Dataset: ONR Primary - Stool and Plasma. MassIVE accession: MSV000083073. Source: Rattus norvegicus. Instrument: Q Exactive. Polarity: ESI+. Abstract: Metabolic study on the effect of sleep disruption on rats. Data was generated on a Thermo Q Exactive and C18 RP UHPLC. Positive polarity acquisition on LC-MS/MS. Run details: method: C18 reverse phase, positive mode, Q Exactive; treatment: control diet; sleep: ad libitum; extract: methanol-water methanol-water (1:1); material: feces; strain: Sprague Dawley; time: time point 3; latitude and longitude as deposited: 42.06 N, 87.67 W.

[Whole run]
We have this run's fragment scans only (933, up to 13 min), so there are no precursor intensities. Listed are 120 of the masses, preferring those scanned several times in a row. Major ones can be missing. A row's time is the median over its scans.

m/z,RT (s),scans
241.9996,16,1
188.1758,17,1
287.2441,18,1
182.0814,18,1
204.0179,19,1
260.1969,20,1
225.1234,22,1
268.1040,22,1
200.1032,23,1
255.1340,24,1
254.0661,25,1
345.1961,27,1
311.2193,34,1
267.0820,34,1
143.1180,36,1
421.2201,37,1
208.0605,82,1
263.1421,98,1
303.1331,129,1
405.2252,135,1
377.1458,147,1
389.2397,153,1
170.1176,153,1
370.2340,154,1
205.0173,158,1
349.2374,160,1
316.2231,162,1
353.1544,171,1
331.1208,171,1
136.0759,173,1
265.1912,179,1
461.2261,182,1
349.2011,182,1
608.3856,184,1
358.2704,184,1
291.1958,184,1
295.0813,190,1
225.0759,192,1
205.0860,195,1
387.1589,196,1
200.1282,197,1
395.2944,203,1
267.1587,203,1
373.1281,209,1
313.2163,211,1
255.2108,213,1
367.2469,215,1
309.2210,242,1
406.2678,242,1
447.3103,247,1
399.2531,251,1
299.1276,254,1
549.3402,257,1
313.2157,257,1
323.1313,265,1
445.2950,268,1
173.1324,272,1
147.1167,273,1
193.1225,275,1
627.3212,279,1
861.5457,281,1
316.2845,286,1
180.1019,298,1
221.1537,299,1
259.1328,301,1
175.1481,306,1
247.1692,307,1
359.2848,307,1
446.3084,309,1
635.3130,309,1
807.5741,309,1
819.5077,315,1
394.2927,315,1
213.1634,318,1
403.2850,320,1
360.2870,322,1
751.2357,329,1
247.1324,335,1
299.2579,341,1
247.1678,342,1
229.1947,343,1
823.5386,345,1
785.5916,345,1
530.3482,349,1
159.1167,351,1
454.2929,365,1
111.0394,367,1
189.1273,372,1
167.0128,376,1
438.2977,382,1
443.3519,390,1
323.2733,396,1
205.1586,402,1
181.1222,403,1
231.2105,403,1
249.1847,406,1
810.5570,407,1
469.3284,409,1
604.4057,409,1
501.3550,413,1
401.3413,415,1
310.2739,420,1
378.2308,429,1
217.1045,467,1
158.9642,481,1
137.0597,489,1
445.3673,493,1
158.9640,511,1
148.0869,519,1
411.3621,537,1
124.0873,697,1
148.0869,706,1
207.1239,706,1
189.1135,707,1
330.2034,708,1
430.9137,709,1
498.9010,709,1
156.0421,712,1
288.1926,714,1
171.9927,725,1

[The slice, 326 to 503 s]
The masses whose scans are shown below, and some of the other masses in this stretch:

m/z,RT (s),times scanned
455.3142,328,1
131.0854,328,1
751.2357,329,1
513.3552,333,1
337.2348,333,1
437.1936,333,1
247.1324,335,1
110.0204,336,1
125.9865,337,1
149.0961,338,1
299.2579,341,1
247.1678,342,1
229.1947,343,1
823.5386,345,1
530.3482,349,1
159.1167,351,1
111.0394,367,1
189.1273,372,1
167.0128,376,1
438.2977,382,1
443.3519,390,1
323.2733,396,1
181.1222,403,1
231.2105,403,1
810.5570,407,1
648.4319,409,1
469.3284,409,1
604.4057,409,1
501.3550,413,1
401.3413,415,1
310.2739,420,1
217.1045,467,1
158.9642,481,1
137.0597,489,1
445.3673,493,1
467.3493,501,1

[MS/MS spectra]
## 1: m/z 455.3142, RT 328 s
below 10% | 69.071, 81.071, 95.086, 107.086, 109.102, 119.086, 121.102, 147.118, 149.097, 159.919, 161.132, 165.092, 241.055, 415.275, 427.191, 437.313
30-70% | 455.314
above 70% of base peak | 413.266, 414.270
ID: Best ion formula, uncertain: C27H44NaO4+. This scan alone may not settle the call. Estimated probability 0.54.
Annotated peaks: 95.086 C7H11+ | 107.086 C8H11+ | 109.102 C8H13+ | 147.118 C11H15+ | 149.097 C10H13O+ | 161.132 C12H17+ | 165.092 C10H13O2+ | 413.266 C24H38NaO4+ loss of C3H6 | 455.314 C27H44NaO4+ precursor

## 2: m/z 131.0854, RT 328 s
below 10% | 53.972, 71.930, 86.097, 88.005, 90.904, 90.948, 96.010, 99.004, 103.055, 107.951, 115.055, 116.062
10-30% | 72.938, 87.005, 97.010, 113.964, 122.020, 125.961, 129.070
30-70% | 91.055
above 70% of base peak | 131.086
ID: Precursor loses C2H4 to 103.055. Low-mass fragments fit 115.055 C9H7+, 103.055 C8H7+, 91.055 C7H7+. Often a marker: 91.055 (benzyl or tropylium); isomers are possible.

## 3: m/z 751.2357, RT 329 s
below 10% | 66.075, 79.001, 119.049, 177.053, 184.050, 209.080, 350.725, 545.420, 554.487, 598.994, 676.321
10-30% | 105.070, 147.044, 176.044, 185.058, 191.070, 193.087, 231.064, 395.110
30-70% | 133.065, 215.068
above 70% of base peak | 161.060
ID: Likely formula C40H40O13 ([M+Na]+, ion C40H40NaO13+). Estimated probability 0.91.
Annotated peaks: 105.070 C8H9+ | 119.049 C8H7O+ | 133.065 C9H9O+ | 147.044 C9H7O2+ | 161.060 C10H9O2+ | 176.044 C8H9NaO3+• | 177.053 C8H10NaO3+ | 185.058 C10H10NaO2+ | 191.070 C11H11O3+ | 193.087 C11H13O3+ | 209.080 C9H14NaO4+ | 215.068 C11H12NaO3+ | 231.064 C11H12NaO4+ | 395.110 C20H20NaO7+

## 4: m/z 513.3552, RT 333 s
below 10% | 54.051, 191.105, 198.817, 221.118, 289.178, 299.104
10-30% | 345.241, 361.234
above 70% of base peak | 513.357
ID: Likely formula C30H50O5 ([M+Na]+, ion C30H50NaO5+). Estimated probability 0.70.
Annotated peaks: 191.105 C10H16NaO2+ | 221.118 C13H17O3+ | 289.178 C16H26NaO3+ | 345.241 C20H34NaO3+ | 513.357 C30H50NaO5+ precursor

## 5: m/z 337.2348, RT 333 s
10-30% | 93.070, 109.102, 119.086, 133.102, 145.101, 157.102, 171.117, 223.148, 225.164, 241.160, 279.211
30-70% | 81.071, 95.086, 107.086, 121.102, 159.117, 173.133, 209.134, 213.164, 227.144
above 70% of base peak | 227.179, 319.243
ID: Low-mass fragments fit 133.102 C10H13+, 121.102 C9H13+, 119.086 C9H11+, 109.102 C8H13+, 107.086 C8H11+, 95.086 C7H11+, 93.070 C7H9+, 81.071 C6H9+.

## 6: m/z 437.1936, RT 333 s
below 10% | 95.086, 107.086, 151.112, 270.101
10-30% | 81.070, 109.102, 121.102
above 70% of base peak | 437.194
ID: Best ion formula, uncertain: C24H30NaO6+. Estimated probability 0.50.
Annotated peaks: 81.070 C6H9+ | 95.086 C7H11+ | 107.086 C8H11+ | 109.102 C8H13+ | 121.102 C9H13+ | 151.112 C10H15O+ | 437.194 C24H30NaO6+ precursor

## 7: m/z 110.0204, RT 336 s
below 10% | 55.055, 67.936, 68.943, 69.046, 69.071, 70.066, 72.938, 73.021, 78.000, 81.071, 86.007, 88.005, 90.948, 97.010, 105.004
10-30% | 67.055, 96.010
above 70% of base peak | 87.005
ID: Likely inorganic or metal-containing ion. This scan alone may not settle the call. Estimated probability 0.89.

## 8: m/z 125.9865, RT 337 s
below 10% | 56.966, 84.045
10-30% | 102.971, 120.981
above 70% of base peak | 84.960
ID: Likely calcium adduct ion: CaC3H4NO2+. Estimated probability 0.65.

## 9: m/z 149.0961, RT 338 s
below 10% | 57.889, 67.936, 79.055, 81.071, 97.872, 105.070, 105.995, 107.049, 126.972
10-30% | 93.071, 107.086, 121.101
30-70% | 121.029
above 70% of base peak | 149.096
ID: Composition C10H13O+; not identified further. Estimated probability 1.00.
Annotated peaks: 79.055 C6H7+ loss of C4H6O | 81.071 C6H9+ loss of C4H4O | 93.071 C7H9+ loss of C3H4O | 105.070 C8H9+ loss of C2H4O | 107.049 C7H7O+ loss of C3H6 | 107.086 C8H11+ loss of C2H2O | 121.101 C9H13+ loss of CO | 149.096 C10H13O+ precursor

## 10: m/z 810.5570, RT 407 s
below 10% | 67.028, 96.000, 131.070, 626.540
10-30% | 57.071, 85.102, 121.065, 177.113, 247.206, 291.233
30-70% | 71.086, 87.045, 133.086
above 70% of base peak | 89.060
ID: Likely formula C41H76O14 ([M+NH4]+, ion C41H80NO14+). Estimated probability 0.94.
Structure candidates for C41H76O14 [M+NH4]+, most likely first: CCCCCCCCCc1ccc(OCCOCCOCCOCCOCCOCCOCCOCCOCCOCCOCCOCCOCCO)cc1 (46%) | CCCCCCC(C)(C)c1ccc(OCCOCCOCCOCCOCCOCCOCCOCCOCCOCCOCCOCCOCCO)cc1 (7%) | CCC(C)CCC(CC)c1ccc(OCCOCCOCCOCCOCCOCCOCCOCCOCCOCCOCCOCCOCCO)cc1 (5%) | CCCCCC(C)(CC)c1ccc(OCCOCCOCCOCCOCCOCCOCCOCCOCCOCCOCCOCCOCCO)cc1 (4%) | none of these (38%)
Annotated peaks: 57.071 C4H9+ | 71.086 C5H11+ | 85.102 C6H13+ | 87.045 C4H7O2+ | 89.060 C4H9O2+ | 121.065 C8H9O+ | 131.070 C6H11O3+ | 133.086 C6H13O3+ | 177.113 C8H17O4+ | 247.206 C17H27O+ | 291.233 C19H31O2+

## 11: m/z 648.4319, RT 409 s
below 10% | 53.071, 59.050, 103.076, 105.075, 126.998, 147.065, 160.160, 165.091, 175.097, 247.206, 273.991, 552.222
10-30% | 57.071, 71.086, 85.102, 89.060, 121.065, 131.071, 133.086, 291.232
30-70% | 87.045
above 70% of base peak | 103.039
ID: Likely formula C33H58O11 ([M+NH4]+, ion C33H62NO11+). Estimated probability 0.97. Class: Phenol ethers.
Structure candidates for C33H58O11 [M+NH4]+, most likely first: CCCCCCCCCc1ccc(OCCOCCOCCOCCOCCOCCOCCOCCOCC(=O)O)cc1 (in silico) (11%) | CCC(C)CCC(CC)c1ccc(OCCOCCOCCOCCOCCOCCOCCOCCOCC(=O)O)cc1 (5%) | none of these (84%)
Annotated peaks: 57.071 C4H9+ | 59.050 C3H7O+ | 71.086 C5H11+ | 85.102 C6H13+ | 87.045 C4H7O2+ | 89.060 C4H9O2+ | 103.039 C4H7O3+ | 103.076 C5H11O2+ | 121.065 C8H9O+ | 131.071 C6H11O3+ | 133.086 C6H13O3+ | 147.065 C6H11O4+ | 165.091 C10H13O2+ | 175.097 C8H15O4+ | 247.206 C17H27O+ | 291.232 C19H31O2+

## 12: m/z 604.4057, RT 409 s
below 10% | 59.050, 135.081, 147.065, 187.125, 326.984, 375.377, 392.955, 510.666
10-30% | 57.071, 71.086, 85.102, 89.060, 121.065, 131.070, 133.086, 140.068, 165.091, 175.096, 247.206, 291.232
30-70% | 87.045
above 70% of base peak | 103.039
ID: Likely formula C31H54O10 ([M+NH4]+, ion C31H58NO10+). Estimated probability 0.97. Class: Phenol ethers.
Structure candidates for C31H54O10 [M+NH4]+, most likely first: CCCCCCCCCc1ccc(OCCOCCOCCOCCOCCOCCOCCOCC(=O)O)cc1 (50%) | CCC(C)CCC(CC)c1ccc(OCCOCCOCCOCCOCCOCCOCCOCC(=O)O)cc1 (7%) | none of these (43%)
Annotated peaks: 57.071 C4H9+ | 59.050 C3H7O+ | 71.086 C5H11+ | 85.102 C6H13+ | 87.045 C4H7O2+ | 89.060 C4H9O2+ | 103.039 C4H7O3+ | 121.065 C8H9O+ | 131.070 C6H11O3+ | 133.086 C6H13O3+ | 135.081 C9H11O+ | 147.065 C6H11O4+ | 165.091 C10H13O2+ | 175.096 C8H15O4+ | 247.206 C17H27O+ | 291.232 C19H31O2+

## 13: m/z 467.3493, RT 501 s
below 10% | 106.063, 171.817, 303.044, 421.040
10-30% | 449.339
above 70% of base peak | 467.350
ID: Best ion formula, uncertain: C29H48NaO3+. Another ion of the same compound would help confirm this.

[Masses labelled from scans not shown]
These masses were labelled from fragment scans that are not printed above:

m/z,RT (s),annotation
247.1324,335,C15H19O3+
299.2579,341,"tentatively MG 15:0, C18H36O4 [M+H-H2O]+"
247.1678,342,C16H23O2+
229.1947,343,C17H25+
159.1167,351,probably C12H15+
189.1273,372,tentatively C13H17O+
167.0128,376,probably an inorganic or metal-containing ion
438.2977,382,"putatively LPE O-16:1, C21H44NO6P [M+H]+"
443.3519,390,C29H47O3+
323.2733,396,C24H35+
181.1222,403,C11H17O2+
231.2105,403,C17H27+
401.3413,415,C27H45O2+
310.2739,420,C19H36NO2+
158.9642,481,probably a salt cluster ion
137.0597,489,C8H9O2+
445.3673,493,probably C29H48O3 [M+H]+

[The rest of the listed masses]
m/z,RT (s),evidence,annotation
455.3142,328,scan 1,tentatively C27H44NaO4+
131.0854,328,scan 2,unassigned
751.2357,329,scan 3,probably C40H40O13 [M+Na]+
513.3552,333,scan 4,probably C30H50O5 [M+Na]+
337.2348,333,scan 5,unassigned
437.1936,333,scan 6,tentatively C24H30NaO6+
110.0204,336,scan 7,probably an inorganic or metal-containing ion
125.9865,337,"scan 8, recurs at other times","probably a calcium adduct ion (perhaps background, or a peak's tail)"
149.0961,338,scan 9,C10H13O+
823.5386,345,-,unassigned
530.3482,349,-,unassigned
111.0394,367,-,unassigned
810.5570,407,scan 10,probably C41H76O14 [M+NH4]+
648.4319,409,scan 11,probably C33H58O11 [M+NH4]+
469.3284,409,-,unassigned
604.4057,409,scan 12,probably C31H54O10 [M+NH4]+
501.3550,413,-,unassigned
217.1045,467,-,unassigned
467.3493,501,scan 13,tentatively C29H48NaO3+